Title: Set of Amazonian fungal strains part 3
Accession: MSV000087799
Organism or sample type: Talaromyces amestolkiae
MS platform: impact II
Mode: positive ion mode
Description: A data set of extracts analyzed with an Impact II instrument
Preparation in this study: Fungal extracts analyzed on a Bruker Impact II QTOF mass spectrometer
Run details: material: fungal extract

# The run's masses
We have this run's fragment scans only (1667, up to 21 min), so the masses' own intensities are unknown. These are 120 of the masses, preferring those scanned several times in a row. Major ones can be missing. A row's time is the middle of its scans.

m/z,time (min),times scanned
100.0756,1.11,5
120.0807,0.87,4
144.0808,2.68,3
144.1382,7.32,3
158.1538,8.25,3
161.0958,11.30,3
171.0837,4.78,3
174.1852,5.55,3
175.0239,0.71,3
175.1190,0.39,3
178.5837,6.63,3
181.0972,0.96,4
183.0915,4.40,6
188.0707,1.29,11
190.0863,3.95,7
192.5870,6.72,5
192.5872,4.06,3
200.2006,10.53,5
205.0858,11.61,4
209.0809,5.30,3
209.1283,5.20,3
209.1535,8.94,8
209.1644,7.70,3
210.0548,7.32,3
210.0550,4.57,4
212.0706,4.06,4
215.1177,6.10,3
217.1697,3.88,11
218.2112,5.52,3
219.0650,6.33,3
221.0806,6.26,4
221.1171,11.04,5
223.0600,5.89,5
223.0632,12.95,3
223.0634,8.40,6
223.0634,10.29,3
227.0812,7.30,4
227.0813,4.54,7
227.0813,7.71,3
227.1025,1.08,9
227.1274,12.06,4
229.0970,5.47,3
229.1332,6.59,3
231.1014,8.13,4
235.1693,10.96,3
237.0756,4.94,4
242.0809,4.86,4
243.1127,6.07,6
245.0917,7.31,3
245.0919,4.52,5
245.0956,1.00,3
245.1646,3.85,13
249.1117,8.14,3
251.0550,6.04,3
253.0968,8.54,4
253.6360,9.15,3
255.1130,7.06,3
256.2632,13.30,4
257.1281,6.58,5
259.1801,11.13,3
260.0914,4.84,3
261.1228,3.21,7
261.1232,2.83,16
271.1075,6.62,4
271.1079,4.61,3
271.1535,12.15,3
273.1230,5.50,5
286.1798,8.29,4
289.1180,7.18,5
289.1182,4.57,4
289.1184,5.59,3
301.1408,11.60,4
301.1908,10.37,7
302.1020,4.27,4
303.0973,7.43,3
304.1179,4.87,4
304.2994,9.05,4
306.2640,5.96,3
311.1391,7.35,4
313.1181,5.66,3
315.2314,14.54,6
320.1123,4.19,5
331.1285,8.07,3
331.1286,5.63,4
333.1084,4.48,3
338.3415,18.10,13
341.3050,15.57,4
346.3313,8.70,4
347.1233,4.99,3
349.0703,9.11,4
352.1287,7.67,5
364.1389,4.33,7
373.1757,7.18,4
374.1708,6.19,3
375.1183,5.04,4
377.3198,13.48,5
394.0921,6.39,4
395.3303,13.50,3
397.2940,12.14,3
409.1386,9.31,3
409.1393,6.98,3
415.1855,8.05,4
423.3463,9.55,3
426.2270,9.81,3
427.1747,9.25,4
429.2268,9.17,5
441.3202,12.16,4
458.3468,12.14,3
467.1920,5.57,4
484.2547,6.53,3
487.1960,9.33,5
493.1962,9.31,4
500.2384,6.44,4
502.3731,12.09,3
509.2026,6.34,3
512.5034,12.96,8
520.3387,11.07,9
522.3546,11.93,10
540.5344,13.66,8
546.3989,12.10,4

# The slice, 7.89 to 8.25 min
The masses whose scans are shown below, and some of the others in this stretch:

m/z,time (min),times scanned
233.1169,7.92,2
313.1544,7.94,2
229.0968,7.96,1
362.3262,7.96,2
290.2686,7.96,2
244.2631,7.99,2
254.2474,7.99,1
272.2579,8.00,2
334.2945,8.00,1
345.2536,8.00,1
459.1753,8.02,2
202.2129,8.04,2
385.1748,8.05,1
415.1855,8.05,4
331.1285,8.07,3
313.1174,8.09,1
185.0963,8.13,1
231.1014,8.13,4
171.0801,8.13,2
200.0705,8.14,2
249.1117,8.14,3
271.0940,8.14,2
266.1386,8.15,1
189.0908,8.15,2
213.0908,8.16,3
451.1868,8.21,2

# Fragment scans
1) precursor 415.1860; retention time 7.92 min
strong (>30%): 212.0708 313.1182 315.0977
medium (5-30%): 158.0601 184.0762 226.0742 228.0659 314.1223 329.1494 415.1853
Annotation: Likely formula C22H26N2O6 ([M+H]+, ion C22H27N2O6+).
Ranked candidates for C22H26N2O6 [M+H]+: Berkeleyamide C, CC(=O)OC(c1ccccc1)c1cc(=O)c(C(=O)NC(=O)CC(C)C)cn1CCO: 0.31 | CCC(C)C(=O)NC(=O)c1cn(CCO)c(C(OC(C)=O)c2ccccc2)cc1=O: 0.04 | CC(=O)OCCn1cc(C(N)=O)c(=O)cc1C(OC(=O)CC(C)C)c1ccccc1: 0.04 | something else: 0.61
Assigned peaks: 415.1853 precursor | 329.1494 C18H21N2O4+ (C4H6O2 lost) | 315.0977 C16H15N2O5+ | 313.1182 C17H17N2O4+ | 228.0659 C13H10NO3+ | 226.0742 C13H10N2O2+• | 212.0708 C13H10NO2+ | 184.0762 C12H10NO+ | 158.0601 C10H8NO+

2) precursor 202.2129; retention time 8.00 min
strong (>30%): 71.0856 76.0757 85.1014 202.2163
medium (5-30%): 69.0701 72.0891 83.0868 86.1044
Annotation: No annotation.

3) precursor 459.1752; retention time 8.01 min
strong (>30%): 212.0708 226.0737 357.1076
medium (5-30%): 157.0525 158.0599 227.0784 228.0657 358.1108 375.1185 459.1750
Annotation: Formula candidates: C23H27N2O8+, score 0.78. Top candidate: [M+H]+ of C23H26N2O8. If C23H27N2O8+: peaks explained: 375.1185 C18H19N2O7+, 357.1076 C18H17N2O6+, 228.0657 C13H10NO3+, 212.0708 C13H10NO2+, 158.0599 C10H8NO+.

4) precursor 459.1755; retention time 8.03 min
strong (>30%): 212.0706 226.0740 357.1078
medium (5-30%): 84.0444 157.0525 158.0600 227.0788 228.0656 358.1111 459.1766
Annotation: Formula candidates: C23H27N2O8+, score 0.78. Top candidate: [M+H]+ of C23H26N2O8. If C23H27N2O8+: fragments: 357.1078 C18H17N2O6+, 228.0656 C13H10NO3+, 212.0706 C13H10NO2+, 158.0600 C10H8NO+, 84.0444 C4H6NO+.

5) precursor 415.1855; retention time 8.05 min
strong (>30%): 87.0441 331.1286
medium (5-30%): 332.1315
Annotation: Likely formula C22H26N2O6 ([M+H]+, ion C22H27N2O6+).
Ranked candidates for C22H26N2O6 [M+H]+: Berkeleyamide C, CC(=O)OC(c1ccccc1)c1cc(=O)c(C(=O)NC(=O)CC(C)C)cn1CCO: 0.15 | CC(=O)OCCn1cc(C(N)=O)c(=O)cc1C(OC(=O)CC(C)C)c1ccccc1: 0.14 | CC(=O)OCCn1cc(C(=O)NC(=O)CC(C)C)c(=O)cc1C(O)c1ccccc1 (in silico): 0.09 | something else: 0.62
Assigned peaks: 331.1286 C17H19N2O5+ (C5H8O lost) | 87.0441 C4H7O2+

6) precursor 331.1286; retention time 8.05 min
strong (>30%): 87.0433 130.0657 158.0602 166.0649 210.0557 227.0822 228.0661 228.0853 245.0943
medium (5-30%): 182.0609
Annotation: Likely formula C17H18N2O5 ([M+H]+, ion C17H19N2O5+).
Ranked candidates for C17H18N2O5 [M+H]+: Penipyridone E, CC(=O)OC(c1ccccc1)c1cc(=O)c(C(N)=O)cn1CCO: 0.26 | something else: 0.74
Assigned peaks: 228.0661 C13H10NO3+ | 227.0822 C13H11N2O2+ | 210.0557 C13H8NO2+ | 182.0609 C12H8NO+ | 166.0649 C12H8N+ | 158.0602 C10H8NO+ | 130.0657 C9H8N+ | 87.0433 C4H7O2+

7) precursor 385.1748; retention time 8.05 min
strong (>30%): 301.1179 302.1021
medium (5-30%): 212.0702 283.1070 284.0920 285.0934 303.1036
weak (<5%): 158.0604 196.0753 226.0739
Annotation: Likely formula C21H24N2O5 ([M+H]+, ion C21H25N2O5+).
Assigned peaks: 302.1021 C16H16NO5+ (C5H9N lost) | 301.1179 C16H17N2O4+ (C5H8O lost) | 284.0920 C16H14NO4+ | 283.1070 C16H15N2O3+ | 212.0702 C13H10NO2+ | 196.0753 C13H10NO+ | 158.0604 C10H8NO+

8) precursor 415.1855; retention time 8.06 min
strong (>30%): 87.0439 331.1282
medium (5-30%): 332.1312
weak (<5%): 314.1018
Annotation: Likely formula C22H26N2O6 ([M+H]+, ion C22H27N2O6+).
Ranked candidates for C22H26N2O6 [M+H]+: Berkeleyamide C, CC(=O)OC(c1ccccc1)c1cc(=O)c(C(=O)NC(=O)CC(C)C)cn1CCO: 0.15 | CC(=O)OCCn1cc(C(N)=O)c(=O)cc1C(OC(=O)CC(C)C)c1ccccc1: 0.14 | CC(=O)OCCn1cc(C(=O)NC(=O)CC(C)C)c(=O)cc1C(O)c1ccccc1 (in silico): 0.09 | something else: 0.62
Assigned peaks: 331.1282 C17H19N2O5+ (C5H8O lost) | 314.1018 C17H16NO5+ | 87.0439 C4H7O2+

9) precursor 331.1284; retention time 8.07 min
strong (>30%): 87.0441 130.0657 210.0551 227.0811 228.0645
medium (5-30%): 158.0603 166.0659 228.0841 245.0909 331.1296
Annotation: Likely formula C17H18N2O5 ([M+H]+, ion C17H19N2O5+).
Ranked candidates for C17H18N2O5 [M+H]+: Penipyridone E, CC(=O)OC(c1ccccc1)c1cc(=O)c(C(N)=O)cn1CCO: 0.26 | something else: 0.74
Assigned peaks: 331.1296 precursor | 227.0811 C13H11N2O2+ | 210.0551 C13H8NO2+ | 166.0659 C12H8N+ | 158.0603 C10H8NO+ | 130.0657 C9H8N+ | 87.0441 C4H7O2+

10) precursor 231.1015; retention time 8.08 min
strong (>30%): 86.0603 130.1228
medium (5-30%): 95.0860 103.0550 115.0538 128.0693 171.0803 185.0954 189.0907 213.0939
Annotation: Ion formula C14H15O3+; adduct and structure open. Much of the strong signal is not assigned to this ion.

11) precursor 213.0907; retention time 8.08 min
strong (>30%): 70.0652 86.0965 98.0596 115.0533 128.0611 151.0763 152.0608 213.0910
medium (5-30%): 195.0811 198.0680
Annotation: Mass differences fit H2O to 195.0811. Fragments with one fitting formula: 86.0965 C5H12N+, 70.0652 C4H8N+. Commonly read as 86.0965 (leucine or isoleucine immonium), 70.0652 (proline immonium), though other structures fit.

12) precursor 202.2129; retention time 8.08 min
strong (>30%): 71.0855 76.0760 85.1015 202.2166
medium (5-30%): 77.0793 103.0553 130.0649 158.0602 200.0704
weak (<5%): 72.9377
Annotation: No confident match or formula.

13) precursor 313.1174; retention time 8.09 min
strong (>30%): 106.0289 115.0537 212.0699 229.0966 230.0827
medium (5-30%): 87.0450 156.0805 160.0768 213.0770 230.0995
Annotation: Ion formula C17H17N2O4+; adduct and structure open. Possibly formed in the source.
Assigned peaks: 229.0966 C13H13N2O2+ (C4H4O2 lost) | 212.0699 C13H10NO2+ | 160.0768 C10H10NO+ | 156.0805 C11H10N+ | 115.0537 C9H7+ | 106.0289 C6H4NO+ | 87.0450 C4H7O2+

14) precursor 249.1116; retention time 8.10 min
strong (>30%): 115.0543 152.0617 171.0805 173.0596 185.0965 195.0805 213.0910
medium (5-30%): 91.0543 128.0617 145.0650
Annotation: Likely formula C14H16O4 ([M+H]+, ion C14H17O4+).
Ranked candidates for C14H16O4 [M+H]+: 8-hydroxy-3-(4-oxopentyl)-3,4-dihydroisochromen-1-one, CC(=O)CCCC1Cc2cccc(O)c2C(=O)O1: 0.17 | something else: 0.83
Assigned peaks: 213.0910 C14H13O2+ (2 H2O lost) | 195.0805 C14H11O+ (3 H2O lost) | 185.0965 C13H13O+ (CH2O2 + H2O lost) | 173.0596 C11H9O2+ (C3H8O2 lost) | 171.0805 C12H11O+ (C2H6O3 lost) | 152.0617 C12H8+• | 145.0650 C10H9O+ | 128.0617 C10H8+• | 115.0543 C9H7+ | 91.0543 C7H7+

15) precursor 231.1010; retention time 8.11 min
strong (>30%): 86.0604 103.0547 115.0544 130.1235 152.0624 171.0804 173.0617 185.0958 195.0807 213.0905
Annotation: Comes out with scan 14, and the two masses fit one molecule, C14H16O4, as [M+H]+ there and [M+H-H2O]+ here. That would make the ion C14H15O3+.
Assigned peaks: 213.0905 C14H13O2+ (H2O lost) | 195.0807 C14H11O+ (2 H2O lost) | 185.0958 C13H13O+ (CH2O2 lost) | 171.0804 C12H11O+ (C2H4O2 lost) | 152.0624 C12H8+• | 115.0544 C9H7+ | 103.0547 C8H7+

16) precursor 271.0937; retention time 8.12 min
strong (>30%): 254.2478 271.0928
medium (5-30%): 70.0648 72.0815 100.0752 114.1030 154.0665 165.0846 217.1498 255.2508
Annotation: Elutes with scan 14, and together they fit one molecule, C14H16O4, as [M+H]+ there and [M+Na]+ here. That would make the ion C14H16NaO4+.

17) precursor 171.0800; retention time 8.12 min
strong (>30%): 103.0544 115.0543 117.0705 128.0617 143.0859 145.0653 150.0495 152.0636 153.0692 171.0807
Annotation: Likely formula C12H10O ([M+H]+, ion C12H11O+).
Assigned peaks: 171.0807 precursor | 153.0692 C12H9+ (H2O lost) | 145.0653 C10H9O+ (C2H2 lost) | 143.0859 C11H11+ (CO lost) | 128.0617 C10H8+• | 117.0705 C9H9+ (C3H2O lost) | 115.0543 C9H7+ (C3H4O lost) | 103.0544 C8H7+ (C4H4O lost)

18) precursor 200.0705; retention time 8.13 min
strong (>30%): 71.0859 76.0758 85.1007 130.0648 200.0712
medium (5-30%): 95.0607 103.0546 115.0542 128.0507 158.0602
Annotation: Mass differences fit C2H2O to 158.0602. Fragments with one fitting formula: 130.0648 C9H8N+, 115.0542 C9H7+, 103.0546 C8H7+, 95.0607 C5H7N2+, 76.0758 C3H10NO+. Commonly read as 130.0648 (indole methylene), though other structures fit.

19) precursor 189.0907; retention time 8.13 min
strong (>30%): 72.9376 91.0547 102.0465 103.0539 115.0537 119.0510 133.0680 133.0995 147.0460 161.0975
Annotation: Ion formula probably C12H13O2+. Much of the strong signal is not assigned to this ion.

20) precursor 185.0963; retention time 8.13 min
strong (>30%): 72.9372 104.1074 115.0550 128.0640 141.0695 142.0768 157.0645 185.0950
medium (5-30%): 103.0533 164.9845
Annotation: Ion formula probably C13H13O+. A better scan would help confirm this. Much of the strong signal is not assigned to this ion.

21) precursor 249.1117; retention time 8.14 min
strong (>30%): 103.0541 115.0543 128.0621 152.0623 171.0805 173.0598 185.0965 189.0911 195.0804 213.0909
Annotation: Likely formula C14H16O4 ([M+H]+, ion C14H17O4+). Class: Benzopyrans.
Ranked candidates for C14H16O4 [M+H]+: 8-hydroxy-3-(4-oxopentyl)-3,4-dihydroisochromen-1-one, CC(=O)CCCC1Cc2cccc(O)c2C(=O)O1: 0.17 | something else: 0.83
Assigned peaks: 213.0909 C14H13O2+ (2 H2O lost) | 195.0804 C14H11O+ (3 H2O lost) | 189.0911 C12H13O2+ (C2H4O2 lost) | 185.0965 C13H13O+ (CH2O2 + H2O lost) | 173.0598 C11H9O2+ (C3H8O2 lost) | 171.0805 C12H11O+ (C2H6O3 lost) | 152.0623 C12H8+• | 128.0621 C10H8+• | 115.0543 C9H7+ | 103.0541 C8H7+

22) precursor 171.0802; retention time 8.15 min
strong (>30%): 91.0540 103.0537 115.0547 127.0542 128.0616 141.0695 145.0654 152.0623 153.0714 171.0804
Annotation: Likely formula C12H10O ([M+H]+, ion C12H11O+).
Assigned peaks: 171.0804 precursor | 152.0623 C12H8+• | 145.0654 C10H9O+ (C2H2 lost) | 141.0695 C11H9+ (CH2O lost) | 128.0616 C10H8+• | 127.0542 C10H7+ (C2H4O lost) | 115.0547 C9H7+ (C3H4O lost) | 103.0537 C8H7+ (C4H4O lost) | 91.0540 C7H7+ (C5H4O lost)

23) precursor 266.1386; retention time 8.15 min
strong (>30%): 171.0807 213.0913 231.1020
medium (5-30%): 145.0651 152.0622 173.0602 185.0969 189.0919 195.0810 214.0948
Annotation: Comes out with scan 14, and the two masses fit one molecule, C14H16O4, as [M+H]+ there and [M+NH4]+ here. The ion is then C14H20NO4+.
Ranked candidates for C14H16O4 [M+NH4]+: 8-hydroxy-3-(4-oxopentyl)-3,4-dihydroisochromen-1-one, CC(=O)CCCC1Cc2cccc(O)c2C(=O)O1: 0.18 | something else: 0.82
Assigned peaks: 231.1020 C14H15O3+ (H2O + NH3 lost) | 213.0913 C14H13O2+ (2 H2O + NH3 lost) | 195.0810 C14H11O+ | 189.0919 C12H13O2+ (C2H7NO2 lost) | 185.0969 C13H13O+ | 173.0602 C11H9O2+ | 171.0807 C12H11O+ | 145.0651 C10H9O+

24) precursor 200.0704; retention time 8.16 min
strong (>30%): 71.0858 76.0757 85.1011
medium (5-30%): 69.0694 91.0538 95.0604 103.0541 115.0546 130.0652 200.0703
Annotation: Fragments with one fitting formula: 130.0652 C9H8N+, 115.0546 C9H7+, 103.0541 C8H7+, 95.0604 C5H7N2+, 91.0538 C7H7+, 76.0757 C3H10NO+. Commonly read as 130.0652 (indole methylene), 91.0538 (benzyl or tropylium), though other structures fit.

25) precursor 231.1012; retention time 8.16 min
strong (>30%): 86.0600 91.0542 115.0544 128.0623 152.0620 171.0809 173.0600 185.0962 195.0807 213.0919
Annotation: Comes out with scan 14, and together they fit one molecule, C14H16O4, as [M+H]+ there and [M+H-H2O]+ here. The ion is then C14H15O3+.
Assigned peaks: 213.0919 C14H13O2+ (H2O lost) | 195.0807 C14H11O+ (2 H2O lost) | 185.0962 C13H13O+ (CH2O2 lost) | 173.0600 C11H9O2+ (C3H6O lost) | 171.0809 C12H11O+ (C2H4O2 lost) | 152.0620 C12H8+• | 128.0623 C10H8+• | 115.0544 C9H7+ | 91.0542 C7H7+

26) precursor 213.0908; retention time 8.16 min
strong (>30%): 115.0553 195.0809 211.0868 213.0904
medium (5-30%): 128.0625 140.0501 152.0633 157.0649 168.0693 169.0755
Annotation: Comes out with scan 14, and together they fit one molecule, C14H16O4, as [M+H]+ there and [M+H-2H2O]+ here. So this ion is probably C14H13O2+.

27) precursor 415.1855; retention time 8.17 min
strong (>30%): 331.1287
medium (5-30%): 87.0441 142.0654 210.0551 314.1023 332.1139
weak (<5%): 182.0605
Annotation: Likely formula C22H26N2O6 ([M+H]+, ion C22H27N2O6+).
Ranked candidates for C22H26N2O6 [M+H]+: Berkeleyamide C, CC(=O)OC(c1ccccc1)c1cc(=O)c(C(=O)NC(=O)CC(C)C)cn1CCO: 0.15 | CC(=O)OCCn1cc(C(N)=O)c(=O)cc1C(OC(=O)CC(C)C)c1ccccc1: 0.14 | CC(=O)OCCn1cc(C(=O)NC(=O)CC(C)C)c(=O)cc1C(O)c1ccccc1 (in silico): 0.09 | something else: 0.62
Assigned peaks: 332.1139 C17H18NO6+ (C5H9N lost) | 331.1287 C17H19N2O5+ (C5H8O lost) | 314.1023 C17H16NO5+ | 210.0551 C13H8NO2+ | 182.0605 C12H8NO+ | 142.0654 C10H8N+ | 87.0441 C4H7O2+

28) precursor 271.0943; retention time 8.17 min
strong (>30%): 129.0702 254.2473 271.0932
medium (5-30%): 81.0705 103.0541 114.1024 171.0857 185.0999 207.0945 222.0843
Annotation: Elutes with scan 14, and the two masses fit one molecule, C14H16O4, as [M+H]+ there and [M+Na]+ here. So this ion is probably C14H16NaO4+.

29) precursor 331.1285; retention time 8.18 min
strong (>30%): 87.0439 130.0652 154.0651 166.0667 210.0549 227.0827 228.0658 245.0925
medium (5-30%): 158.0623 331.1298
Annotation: Likely formula C17H18N2O5 ([M+H]+, ion C17H19N2O5+).
Ranked candidates for C17H18N2O5 [M+H]+: Penipyridone E, CC(=O)OC(c1ccccc1)c1cc(=O)c(C(N)=O)cn1CCO: 0.25 | something else: 0.75
Assigned peaks: 331.1298 precursor | 245.0925 C13H13N2O3+ (C4H6O2 lost) | 228.0658 C13H10NO3+ | 227.0827 C13H11N2O2+ | 210.0549 C13H8NO2+ | 154.0651 C11H8N+ | 130.0652 C9H8N+ | 87.0439 C4H7O2+

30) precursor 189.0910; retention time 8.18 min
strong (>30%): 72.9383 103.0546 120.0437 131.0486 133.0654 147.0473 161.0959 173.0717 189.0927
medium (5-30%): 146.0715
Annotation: Mass differences fit CO to 161.0959. Fragments with one fitting formula: 146.0715 C8H8N3+, 103.0546 C8H7+.

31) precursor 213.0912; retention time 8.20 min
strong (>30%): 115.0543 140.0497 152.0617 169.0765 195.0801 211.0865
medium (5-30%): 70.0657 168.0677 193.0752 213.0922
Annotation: Elutes with scan 14, and together they fit one molecule, C14H16O4, as [M+H]+ there and [M+H-2H2O]+ here. From this scan alone: Mass differences fit H2O to 195.0801. Fragments with one fitting formula: 115.0543 C9H7+, 70.0657 C4H8N+. Commonly read as 70.0657 (proline immonium), though other structures fit.

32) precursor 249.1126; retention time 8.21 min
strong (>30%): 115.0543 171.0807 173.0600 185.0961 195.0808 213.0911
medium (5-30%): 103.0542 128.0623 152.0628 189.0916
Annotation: Likely formula C14H16O4 ([M+H]+, ion C14H17O4+). Class: Benzopyrans.
Assigned peaks: 213.0911 C14H13O2+ (2 H2O lost) | 195.0808 C14H11O+ (3 H2O lost) | 189.0916 C12H13O2+ (C2H4O2 lost) | 185.0961 C13H13O+ (CH2O2 + H2O lost) | 173.0600 C11H9O2+ (C3H8O2 lost) | 171.0807 C12H11O+ (C2H6O3 lost) | 152.0628 C12H8+• | 128.0623 C10H8+• | 115.0543 C9H7+ | 103.0542 C8H7+

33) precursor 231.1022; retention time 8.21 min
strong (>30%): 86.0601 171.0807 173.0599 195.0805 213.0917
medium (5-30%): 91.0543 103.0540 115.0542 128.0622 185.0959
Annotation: Comes out with scan 14, and together they fit one molecule, C14H16O4, as [M+H]+ there and [M+H-H2O]+ here. The ion is then C14H15O3+.
Assigned peaks: 213.0917 C14H13O2+ (H2O lost) | 195.0805 C14H11O+ (2 H2O lost) | 185.0959 C13H13O+ (CH2O2 lost) | 173.0599 C11H9O2+ (C3H6O lost) | 171.0807 C12H11O+ (C2H4O2 lost) | 128.0622 C10H8+• | 115.0542 C9H7+ | 103.0540 C8H7+ | 91.0543 C7H7+

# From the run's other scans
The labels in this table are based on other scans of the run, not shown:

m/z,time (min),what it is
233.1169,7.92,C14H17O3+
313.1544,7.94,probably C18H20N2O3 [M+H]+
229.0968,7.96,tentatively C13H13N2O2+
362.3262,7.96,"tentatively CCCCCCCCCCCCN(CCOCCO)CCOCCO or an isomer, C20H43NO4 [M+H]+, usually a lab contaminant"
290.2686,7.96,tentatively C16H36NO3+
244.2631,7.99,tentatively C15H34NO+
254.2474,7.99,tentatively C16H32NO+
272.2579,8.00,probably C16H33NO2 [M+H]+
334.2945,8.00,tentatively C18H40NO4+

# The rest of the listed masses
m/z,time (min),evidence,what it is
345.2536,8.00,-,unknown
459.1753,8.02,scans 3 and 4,unknown
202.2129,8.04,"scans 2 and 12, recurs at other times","unknown (perhaps background, or a peak's tail)"
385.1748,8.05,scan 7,probably C21H24N2O5 [M+H]+
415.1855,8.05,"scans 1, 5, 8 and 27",probably C22H26N2O6 [M+H]+
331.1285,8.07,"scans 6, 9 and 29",probably C17H18N2O5 [M+H]+
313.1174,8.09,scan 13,C17H17N2O4+
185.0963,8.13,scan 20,tentatively C13H13O+ (the spectrum may be mixed)
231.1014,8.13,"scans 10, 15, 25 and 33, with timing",probably [M+H-H2O]+ of the molecule that gives 249.1117 (C14H16O4)
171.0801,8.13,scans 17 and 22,probably C12H10O [M+H]+
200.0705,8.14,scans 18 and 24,unknown
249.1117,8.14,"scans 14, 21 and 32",probably C14H16O4 [M+H]+
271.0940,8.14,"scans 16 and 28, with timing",probably [M+Na]+ of the molecule that gives 249.1117 (C14H16O4)
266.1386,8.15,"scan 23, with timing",probably [M+NH4]+ of the molecule that gives 249.1117 (C14H16O4)
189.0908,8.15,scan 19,tentatively C12H13O2+ (the spectrum may be mixed)
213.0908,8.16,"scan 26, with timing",probably [M+H-2H2O]+ of the molecule that gives 249.1117 (C14H16O4)
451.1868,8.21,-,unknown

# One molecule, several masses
- At 8.14 min, 5 masses probably come from one molecule, C14H16O4: 249.1117 [M+H]+, 271.0940 [M+Na]+, 266.1386 [M+NH4]+, 231.1014 [M+H-H2O]+ and 213.0908 [M+H-2H2O]+.